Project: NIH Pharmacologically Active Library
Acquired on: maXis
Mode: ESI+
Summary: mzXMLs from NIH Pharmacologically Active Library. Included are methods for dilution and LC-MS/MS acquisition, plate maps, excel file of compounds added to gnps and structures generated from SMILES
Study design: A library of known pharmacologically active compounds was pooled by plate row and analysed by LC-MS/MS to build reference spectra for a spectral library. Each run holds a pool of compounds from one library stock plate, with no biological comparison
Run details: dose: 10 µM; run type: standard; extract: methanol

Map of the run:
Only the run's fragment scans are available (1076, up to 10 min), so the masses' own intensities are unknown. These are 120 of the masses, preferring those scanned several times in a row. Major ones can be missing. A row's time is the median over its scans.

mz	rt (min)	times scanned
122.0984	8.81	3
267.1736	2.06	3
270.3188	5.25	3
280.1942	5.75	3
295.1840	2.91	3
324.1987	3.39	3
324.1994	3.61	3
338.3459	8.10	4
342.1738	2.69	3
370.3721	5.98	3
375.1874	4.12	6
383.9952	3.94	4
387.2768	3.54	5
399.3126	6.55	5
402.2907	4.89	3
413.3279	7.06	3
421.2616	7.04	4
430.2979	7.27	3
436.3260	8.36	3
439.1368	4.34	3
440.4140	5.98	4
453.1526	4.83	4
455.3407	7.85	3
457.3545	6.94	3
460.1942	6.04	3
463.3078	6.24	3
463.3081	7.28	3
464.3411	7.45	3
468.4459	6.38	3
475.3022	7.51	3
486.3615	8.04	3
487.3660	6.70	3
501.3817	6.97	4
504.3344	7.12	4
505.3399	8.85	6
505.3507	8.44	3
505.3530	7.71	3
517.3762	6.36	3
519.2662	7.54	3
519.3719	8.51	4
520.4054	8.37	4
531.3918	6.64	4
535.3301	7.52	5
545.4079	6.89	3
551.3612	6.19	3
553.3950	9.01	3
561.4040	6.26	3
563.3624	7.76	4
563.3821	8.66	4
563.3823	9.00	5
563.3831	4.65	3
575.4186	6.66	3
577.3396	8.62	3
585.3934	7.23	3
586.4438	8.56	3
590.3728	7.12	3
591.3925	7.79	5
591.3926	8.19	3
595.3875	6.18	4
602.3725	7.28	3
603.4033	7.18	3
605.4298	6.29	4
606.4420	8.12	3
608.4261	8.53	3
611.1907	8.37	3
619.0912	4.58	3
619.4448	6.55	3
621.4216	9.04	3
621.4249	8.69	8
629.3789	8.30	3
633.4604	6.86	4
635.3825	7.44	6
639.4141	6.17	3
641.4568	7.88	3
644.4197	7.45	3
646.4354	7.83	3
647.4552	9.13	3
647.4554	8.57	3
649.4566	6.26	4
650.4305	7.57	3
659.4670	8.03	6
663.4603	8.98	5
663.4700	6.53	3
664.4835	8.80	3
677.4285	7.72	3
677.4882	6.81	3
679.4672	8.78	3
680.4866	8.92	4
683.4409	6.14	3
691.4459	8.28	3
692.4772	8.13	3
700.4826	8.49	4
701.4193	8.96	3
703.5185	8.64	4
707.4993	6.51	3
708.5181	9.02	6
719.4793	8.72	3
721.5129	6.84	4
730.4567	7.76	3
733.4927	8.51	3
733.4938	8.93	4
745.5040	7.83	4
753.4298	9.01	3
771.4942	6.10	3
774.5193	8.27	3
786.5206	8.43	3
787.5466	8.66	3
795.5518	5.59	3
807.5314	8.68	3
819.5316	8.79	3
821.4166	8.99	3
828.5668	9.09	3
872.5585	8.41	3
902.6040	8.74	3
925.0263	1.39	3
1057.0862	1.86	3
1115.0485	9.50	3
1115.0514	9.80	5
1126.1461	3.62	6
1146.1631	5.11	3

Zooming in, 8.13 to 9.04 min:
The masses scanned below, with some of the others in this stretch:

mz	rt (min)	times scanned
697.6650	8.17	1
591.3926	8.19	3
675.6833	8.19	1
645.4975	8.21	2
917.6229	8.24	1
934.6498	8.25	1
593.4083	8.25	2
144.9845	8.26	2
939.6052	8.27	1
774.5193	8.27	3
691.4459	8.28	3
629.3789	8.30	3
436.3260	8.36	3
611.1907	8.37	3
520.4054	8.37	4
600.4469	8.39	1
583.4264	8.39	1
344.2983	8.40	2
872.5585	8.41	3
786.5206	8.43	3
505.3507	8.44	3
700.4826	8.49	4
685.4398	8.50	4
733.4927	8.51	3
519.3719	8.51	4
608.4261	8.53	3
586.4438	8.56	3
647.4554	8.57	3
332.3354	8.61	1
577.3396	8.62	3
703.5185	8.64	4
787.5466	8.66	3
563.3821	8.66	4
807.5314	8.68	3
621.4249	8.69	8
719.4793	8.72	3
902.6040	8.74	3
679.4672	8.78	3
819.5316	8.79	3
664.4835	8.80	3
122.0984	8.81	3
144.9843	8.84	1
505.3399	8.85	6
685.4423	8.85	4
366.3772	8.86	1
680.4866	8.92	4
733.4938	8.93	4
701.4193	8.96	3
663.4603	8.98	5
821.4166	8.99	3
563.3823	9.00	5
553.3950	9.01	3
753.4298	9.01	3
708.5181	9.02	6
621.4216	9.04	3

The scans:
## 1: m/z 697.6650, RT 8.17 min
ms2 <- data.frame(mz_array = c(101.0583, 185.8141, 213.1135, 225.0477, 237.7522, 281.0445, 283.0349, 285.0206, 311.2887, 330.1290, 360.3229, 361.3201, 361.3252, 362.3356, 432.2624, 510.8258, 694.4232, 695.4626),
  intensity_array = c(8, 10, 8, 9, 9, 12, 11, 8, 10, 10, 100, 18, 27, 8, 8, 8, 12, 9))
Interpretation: Tentative composition C44H86N2NaO2+. A better scan would help confirm this. (p = 0.89)

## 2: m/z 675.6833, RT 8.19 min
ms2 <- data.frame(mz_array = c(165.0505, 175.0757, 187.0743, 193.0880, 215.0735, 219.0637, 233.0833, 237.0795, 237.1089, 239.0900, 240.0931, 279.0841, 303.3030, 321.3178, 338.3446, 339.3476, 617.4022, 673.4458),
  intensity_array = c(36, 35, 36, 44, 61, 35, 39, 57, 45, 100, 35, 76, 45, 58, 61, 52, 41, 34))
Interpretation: Tentative composition C44H87N2O2+. A better scan would help confirm this. Much of the strong signal is not assigned to this ion.

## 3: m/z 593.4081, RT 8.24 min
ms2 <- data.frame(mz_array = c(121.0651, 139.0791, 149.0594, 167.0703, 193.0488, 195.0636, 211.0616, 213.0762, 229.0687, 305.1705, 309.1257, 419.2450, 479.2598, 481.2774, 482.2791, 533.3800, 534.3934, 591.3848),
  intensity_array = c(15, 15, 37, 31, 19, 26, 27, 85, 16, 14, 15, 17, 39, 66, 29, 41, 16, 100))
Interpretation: Precursor loses C2H4O2 to 533.3800. The ion is C32H58NaO8+. A better scan would help confirm this. (p = 0.91)

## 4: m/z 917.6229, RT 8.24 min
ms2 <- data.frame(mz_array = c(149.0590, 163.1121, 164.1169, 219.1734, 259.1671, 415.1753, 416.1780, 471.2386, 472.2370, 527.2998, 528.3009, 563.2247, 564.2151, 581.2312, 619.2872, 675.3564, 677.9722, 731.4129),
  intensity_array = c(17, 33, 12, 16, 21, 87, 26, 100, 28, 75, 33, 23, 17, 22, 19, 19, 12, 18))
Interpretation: Fragment formulas: 581.2312 C32H37O10+, 563.2247 C32H35O9+, 527.2998 C31H43O7+, 471.2386 C27H35O7+, 415.1753 C23H27O7+, 163.1121 C11H15O+. [M+H]+ of C56H84O10; best candidate, uncertain: CC(C)(C)c1cc(CCC(=O)OCC(CO)(COC(=O)CCc2cc(C(C)(C)C)c(O)c(C(C)(C)C)c2)COC(=O)CCc2cc(C(C)(C)C)c(O)c(C(C)(C)C)c2)cc(C(C)(C)C)c1O. (p = 0.70).
Ranked candidates for C56H84O10 [M+H]+:
0.70 CC(C)(C)c1cc(CCC(=O)OCC(CO)(COC(=O)CCc2cc(C(C)(C)C)c(O)c(C(C)(C)C)c2)COC(=O)CCc2cc(C(C)(C)C)c(O)c(C(C)(C)C)c2)cc(C(C)(C)C)c1O
0.30 other

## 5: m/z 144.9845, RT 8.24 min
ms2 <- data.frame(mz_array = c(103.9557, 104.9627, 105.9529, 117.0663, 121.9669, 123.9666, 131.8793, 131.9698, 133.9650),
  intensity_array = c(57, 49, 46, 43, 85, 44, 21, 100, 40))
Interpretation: Tentative composition C5H2N2NaS+. A better scan would help confirm this. Much of the strong signal is not assigned to this ion.

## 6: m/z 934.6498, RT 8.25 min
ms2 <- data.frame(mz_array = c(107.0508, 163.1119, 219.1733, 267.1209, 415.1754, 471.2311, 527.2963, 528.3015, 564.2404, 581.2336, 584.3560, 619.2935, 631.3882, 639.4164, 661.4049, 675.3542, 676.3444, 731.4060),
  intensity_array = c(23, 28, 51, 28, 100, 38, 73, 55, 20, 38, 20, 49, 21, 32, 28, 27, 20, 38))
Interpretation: Elutes with scan 4, and together they fit one molecule, C56H84O10, as [M+H]+ there and [M+NH4]+ here. So this ion is probably C56H88NO10+.

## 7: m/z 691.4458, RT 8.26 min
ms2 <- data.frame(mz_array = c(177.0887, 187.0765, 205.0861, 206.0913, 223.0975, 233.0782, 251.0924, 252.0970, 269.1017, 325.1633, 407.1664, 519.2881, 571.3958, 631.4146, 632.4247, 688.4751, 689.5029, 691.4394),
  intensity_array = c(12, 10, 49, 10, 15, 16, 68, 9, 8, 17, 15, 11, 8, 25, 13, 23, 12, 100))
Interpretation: Assigned product ions: 519.2881 C27H44NaO8+, 407.1664 C19H28NaO8+, 251.0924 C13H15O5+, 223.0975 C12H15O4+, 205.0861 C12H13O3+, 187.0765 C12H11O2+. Tentative composition C37H64NaO10+. (p = 0.59)

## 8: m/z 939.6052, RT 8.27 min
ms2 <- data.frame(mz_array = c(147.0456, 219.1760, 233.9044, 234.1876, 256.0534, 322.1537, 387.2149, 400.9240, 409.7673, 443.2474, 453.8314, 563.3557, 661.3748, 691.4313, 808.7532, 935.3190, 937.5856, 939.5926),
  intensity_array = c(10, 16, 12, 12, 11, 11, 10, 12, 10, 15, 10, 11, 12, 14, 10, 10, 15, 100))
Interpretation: Elutes with scan 4, and the two masses fit one molecule, C56H84O10, as [M+H]+ there and [M+Na]+ here. So this ion is probably C56H84NaO10+.

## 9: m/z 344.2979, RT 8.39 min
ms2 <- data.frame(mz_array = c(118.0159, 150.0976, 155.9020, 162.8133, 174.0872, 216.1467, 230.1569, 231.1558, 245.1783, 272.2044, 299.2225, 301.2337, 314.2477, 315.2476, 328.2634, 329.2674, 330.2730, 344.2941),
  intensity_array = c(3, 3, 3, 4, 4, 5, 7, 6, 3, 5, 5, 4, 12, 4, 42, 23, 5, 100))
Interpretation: Tentative composition C23H38NO+. A better scan would help confirm this. (p = 0.75)

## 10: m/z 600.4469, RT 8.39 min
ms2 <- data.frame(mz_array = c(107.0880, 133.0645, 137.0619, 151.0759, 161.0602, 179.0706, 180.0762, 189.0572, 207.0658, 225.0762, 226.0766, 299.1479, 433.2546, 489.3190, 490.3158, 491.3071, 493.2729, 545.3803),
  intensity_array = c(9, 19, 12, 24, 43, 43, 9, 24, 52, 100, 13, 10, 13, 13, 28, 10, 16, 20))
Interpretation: Tentative composition C33H62NO8+. A better scan would help confirm this. (p = 0.77)

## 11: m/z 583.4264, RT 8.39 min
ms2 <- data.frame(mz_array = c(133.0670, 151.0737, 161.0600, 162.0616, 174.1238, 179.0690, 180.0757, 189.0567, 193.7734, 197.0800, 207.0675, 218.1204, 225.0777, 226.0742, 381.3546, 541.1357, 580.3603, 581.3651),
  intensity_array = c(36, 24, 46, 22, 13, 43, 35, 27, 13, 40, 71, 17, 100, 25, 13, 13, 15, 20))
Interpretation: Tentative composition C33H59O8+. This ion alone may not settle the call. Much of the strong signal is not assigned to this ion.

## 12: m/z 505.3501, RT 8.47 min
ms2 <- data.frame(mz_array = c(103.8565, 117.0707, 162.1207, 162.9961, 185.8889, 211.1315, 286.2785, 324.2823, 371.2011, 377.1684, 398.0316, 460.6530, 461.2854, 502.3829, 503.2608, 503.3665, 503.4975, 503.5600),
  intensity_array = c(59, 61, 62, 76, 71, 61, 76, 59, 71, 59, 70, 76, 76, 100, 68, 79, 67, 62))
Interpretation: Tentative composition C30H49O6+. A better scan would help confirm this. Much of the strong signal is not assigned to this ion.

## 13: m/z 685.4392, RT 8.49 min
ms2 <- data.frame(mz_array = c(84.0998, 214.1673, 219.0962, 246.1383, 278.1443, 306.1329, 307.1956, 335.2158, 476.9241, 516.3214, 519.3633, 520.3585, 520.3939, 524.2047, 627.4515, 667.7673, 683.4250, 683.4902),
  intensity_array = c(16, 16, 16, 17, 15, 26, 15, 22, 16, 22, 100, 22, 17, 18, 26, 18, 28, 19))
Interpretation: The ion is C42H63NaO4P+. This ion alone may not settle the call.

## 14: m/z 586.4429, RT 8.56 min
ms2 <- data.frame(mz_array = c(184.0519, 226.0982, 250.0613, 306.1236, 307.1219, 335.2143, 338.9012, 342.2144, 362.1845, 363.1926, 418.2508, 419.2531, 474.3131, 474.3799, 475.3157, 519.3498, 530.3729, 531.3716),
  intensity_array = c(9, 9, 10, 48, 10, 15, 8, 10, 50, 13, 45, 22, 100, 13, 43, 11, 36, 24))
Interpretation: Precursor loses C4H8 to 530.3729. Assigned product ions: 474.3131 C28H45NO3P+, 418.2508 C24H37NO3P+, 362.1845 C20H29NO3P+. Ion C36H61NO3P+, likely [M+H]+ of C36H60NO3P; structure open. (p = 0.78). Class: Benzene and substituted derivatives.
Ranked candidates for C36H60NO3P [M+H]+:
0.11 CCCCN(CCCC)P(=O)(Oc1ccc(C(C)(C)C)cc1C(C)(C)C)Oc1ccc(C(C)(C)C)cc1C(C)(C)C (in silico)
0.03 CC(C)(C)c1cc(C(C)(C)C)c(OP(N)(=O)Oc2c(C(C)(C)C)cc(C(C)(C)C)cc2C(C)(C)C)c(C(C)(C)C)c1 (in silico)
0.86 other

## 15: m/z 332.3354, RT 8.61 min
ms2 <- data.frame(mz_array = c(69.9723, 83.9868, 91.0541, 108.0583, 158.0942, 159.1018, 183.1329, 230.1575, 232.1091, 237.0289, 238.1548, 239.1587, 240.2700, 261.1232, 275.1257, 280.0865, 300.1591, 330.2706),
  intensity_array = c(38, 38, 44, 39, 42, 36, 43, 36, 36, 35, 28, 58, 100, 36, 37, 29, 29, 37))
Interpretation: Tentative composition C23H42N+. A better scan would help confirm this. Much of the strong signal is not assigned to this ion.

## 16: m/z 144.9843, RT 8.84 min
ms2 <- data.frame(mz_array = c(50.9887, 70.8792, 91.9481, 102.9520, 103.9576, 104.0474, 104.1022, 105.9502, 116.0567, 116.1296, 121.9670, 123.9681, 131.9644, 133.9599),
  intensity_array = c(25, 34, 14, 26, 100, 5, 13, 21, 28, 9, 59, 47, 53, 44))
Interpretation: Reads as inorganic or metal-containing ion. (p = 0.80)

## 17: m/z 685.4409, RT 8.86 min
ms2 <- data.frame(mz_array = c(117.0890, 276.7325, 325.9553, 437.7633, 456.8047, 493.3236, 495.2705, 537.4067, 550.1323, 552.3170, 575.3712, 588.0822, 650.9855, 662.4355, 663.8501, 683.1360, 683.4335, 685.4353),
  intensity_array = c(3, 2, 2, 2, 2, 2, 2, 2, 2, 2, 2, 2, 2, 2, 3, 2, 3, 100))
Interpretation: Tentative composition C42H63NaO4P+. This ion alone may not settle the call.

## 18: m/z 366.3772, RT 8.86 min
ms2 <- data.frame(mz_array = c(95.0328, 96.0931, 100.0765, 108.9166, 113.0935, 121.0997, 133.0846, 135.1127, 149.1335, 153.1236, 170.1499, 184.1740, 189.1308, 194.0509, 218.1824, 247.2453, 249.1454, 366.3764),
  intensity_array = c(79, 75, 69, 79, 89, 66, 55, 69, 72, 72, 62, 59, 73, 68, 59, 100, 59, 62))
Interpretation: Tentative composition C24H48NO+. A better scan would help confirm this. Much of the strong signal is not assigned to this ion.

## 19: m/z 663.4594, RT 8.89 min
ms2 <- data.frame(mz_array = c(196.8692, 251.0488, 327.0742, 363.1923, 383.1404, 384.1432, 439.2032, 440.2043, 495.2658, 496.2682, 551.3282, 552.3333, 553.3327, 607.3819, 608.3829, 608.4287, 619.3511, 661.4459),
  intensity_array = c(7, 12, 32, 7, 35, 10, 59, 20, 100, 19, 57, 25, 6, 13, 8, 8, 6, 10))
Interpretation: Assigned product ions: 551.3282 C34H48O4P+, 495.2658 C30H40O4P+, 439.2032 C26H32O4P+, 383.1404 C22H24O4P+. Ion C42H64O4P+, likely [M+H]+ of C42H63O4P; structure open. (p = 0.81).
Ranked candidates for C42H63O4P [M+H]+:
0.29 Tris(2,4-di-tert-butylphenyl)phosphate, CC(C)(C)c1ccc(OP(=O)(Oc2ccc(C(C)(C)C)cc2C(C)(C)C)Oc2ccc(C(C)(C)C)cc2C(C)(C)C)c(C(C)(C)C)c1
0.05 tris(2,6-ditert-butylphenyl) phosphate, CC(C)(C)c1cccc(C(C)(C)C)c1OP(=O)(Oc1c(C(C)(C)C)cccc1C(C)(C)C)Oc1c(C(C)(C)C)cccc1C(C)(C)C
0.04 tris(2,5-ditert-butylphenyl) phosphate, CC(C)(C)c1ccc(C(C)(C)C)c(OP(=O)(Oc2cc(C(C)(C)C)ccc2C(C)(C)C)Oc2cc(C(C)(C)C)ccc2C(C)(C)C)c1
0.04 tris(2,3-ditert-butylphenyl) phosphate, CC(C)(C)c1cccc(OP(=O)(Oc2cccc(C(C)(C)C)c2C(C)(C)C)Oc2cccc(C(C)(C)C)c2C(C)(C)C)c1C(C)(C)C
0.58 other

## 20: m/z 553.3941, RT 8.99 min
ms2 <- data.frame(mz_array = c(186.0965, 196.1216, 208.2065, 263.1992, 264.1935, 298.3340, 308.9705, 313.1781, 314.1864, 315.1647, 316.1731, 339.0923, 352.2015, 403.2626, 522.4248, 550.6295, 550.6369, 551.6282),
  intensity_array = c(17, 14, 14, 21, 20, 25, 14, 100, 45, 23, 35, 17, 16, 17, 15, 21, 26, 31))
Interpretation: Tentative composition C30H58NaO5S+. A better scan would help confirm this. (p = 0.63).
Ranked candidates for C30H58O5S [M+Na]+:
0.20 Didodecyl 3,3'-sulphinylbispropionate, CCCCCCCCCCCCOC(=O)CC[S+]([O-])CCC(=O)OCCCCCCCCCCCC
0.80 other

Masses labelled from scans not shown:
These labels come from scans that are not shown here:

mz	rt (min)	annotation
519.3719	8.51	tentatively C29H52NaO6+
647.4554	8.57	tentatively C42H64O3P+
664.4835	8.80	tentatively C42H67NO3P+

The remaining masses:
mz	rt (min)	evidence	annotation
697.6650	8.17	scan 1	tentatively C44H86N2NaO2+
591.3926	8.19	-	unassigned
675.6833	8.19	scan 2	tentatively C44H87N2O2+ (the spectrum may be mixed)
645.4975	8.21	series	likely a PEG-type polymer or detergent, one of a series with steps of C2H4O
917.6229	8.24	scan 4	tentatively CC(C)(C)c1cc(CCC(=O)OCC(CO)(COC(=O)CCc2cc(C(C)(C)C)c(O)c(C(C)(C)C)c2)COC(=O)CCc2cc(C(C)(C)C)c(O)c(C(C)(C)C)c2)cc(C(C)(C)C)c1O, C56H84O10 [M+H]+, usually a lab contaminant
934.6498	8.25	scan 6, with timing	probably [M+NH4]+ of the molecule that gives 917.6229 (C56H84O10), usually a lab contaminant
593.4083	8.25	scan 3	probably C32H58NaO8+
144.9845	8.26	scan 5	tentatively C5H2N2NaS+ (the spectrum may be mixed)
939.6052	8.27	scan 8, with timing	probably [M+Na]+ of the molecule that gives 917.6229 (C56H84O10), usually a lab contaminant
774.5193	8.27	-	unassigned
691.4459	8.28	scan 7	tentatively C37H64NaO10+
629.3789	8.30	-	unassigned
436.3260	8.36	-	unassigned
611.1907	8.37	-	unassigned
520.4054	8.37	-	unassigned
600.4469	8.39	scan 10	tentatively C33H62NO8+
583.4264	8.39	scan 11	tentatively C33H59O8+ (the spectrum may be mixed)
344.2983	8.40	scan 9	tentatively C23H38NO+
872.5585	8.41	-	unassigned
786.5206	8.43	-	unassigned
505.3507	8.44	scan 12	tentatively C30H49O6+ (the spectrum may be mixed)
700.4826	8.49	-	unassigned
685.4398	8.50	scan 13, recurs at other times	probably C42H63NaO4P+ (perhaps background, or a peak's tail)
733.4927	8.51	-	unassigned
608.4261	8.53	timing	probably [M+Na]+ of the molecule that gives 586.4438 (C36H60NO3P)
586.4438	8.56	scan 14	probably C36H60NO3P [M+H]+
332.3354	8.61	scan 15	tentatively C23H42N+ (the spectrum may be mixed)
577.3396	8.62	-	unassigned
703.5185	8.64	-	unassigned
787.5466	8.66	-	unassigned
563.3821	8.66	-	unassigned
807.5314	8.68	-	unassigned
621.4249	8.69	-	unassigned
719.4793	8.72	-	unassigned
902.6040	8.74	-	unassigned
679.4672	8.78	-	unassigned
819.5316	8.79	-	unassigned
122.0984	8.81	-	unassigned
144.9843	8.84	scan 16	probably an inorganic or metal-containing ion
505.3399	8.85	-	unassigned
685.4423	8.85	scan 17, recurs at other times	tentatively C42H63NaO4P+ (perhaps background, or a peak's tail)
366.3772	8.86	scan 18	tentatively C24H48NO+ (the spectrum may be mixed)
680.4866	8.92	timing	probably [M+NH4]+ of the molecule that gives 663.4603 (C42H63O4P)
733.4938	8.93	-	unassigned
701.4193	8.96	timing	probably [M+K]+ of the molecule that gives 663.4603 (C42H63O4P)
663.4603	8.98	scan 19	probably C42H63O4P [M+H]+
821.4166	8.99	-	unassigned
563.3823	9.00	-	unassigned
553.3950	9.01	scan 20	tentatively C30H58NaO5S+
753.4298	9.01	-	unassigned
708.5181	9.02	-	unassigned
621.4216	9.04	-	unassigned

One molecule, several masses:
- At 8.24 min, 3 masses probably come from one molecule, tentatively CC(C)(C)c1cc(CCC(=O)OCC(CO)(COC(=O)CCc2cc(C(C)(C)C)c(O)c(C(C)(C)C)c2)COC(=O)CCc2cc(C(C)(C)C)c(O)c(C(C)(C)C)c2)cc(C(C)(C)C)c1O (C56H84O10), usually a lab contaminant: 917.6229 [M+H]+, 939.6052 [M+Na]+ and 934.6498 [M+NH4]+.
- At 8.56 min, 2 masses probably come from one molecule, C36H60NO3P: 586.4438 [M+H]+ and 608.4261 [M+Na]+.
- At 8.98 min, 3 masses probably come from one molecule, C42H63O4P: 663.4603 [M+H]+, 680.4866 [M+NH4]+ and 701.4193 [M+K]+.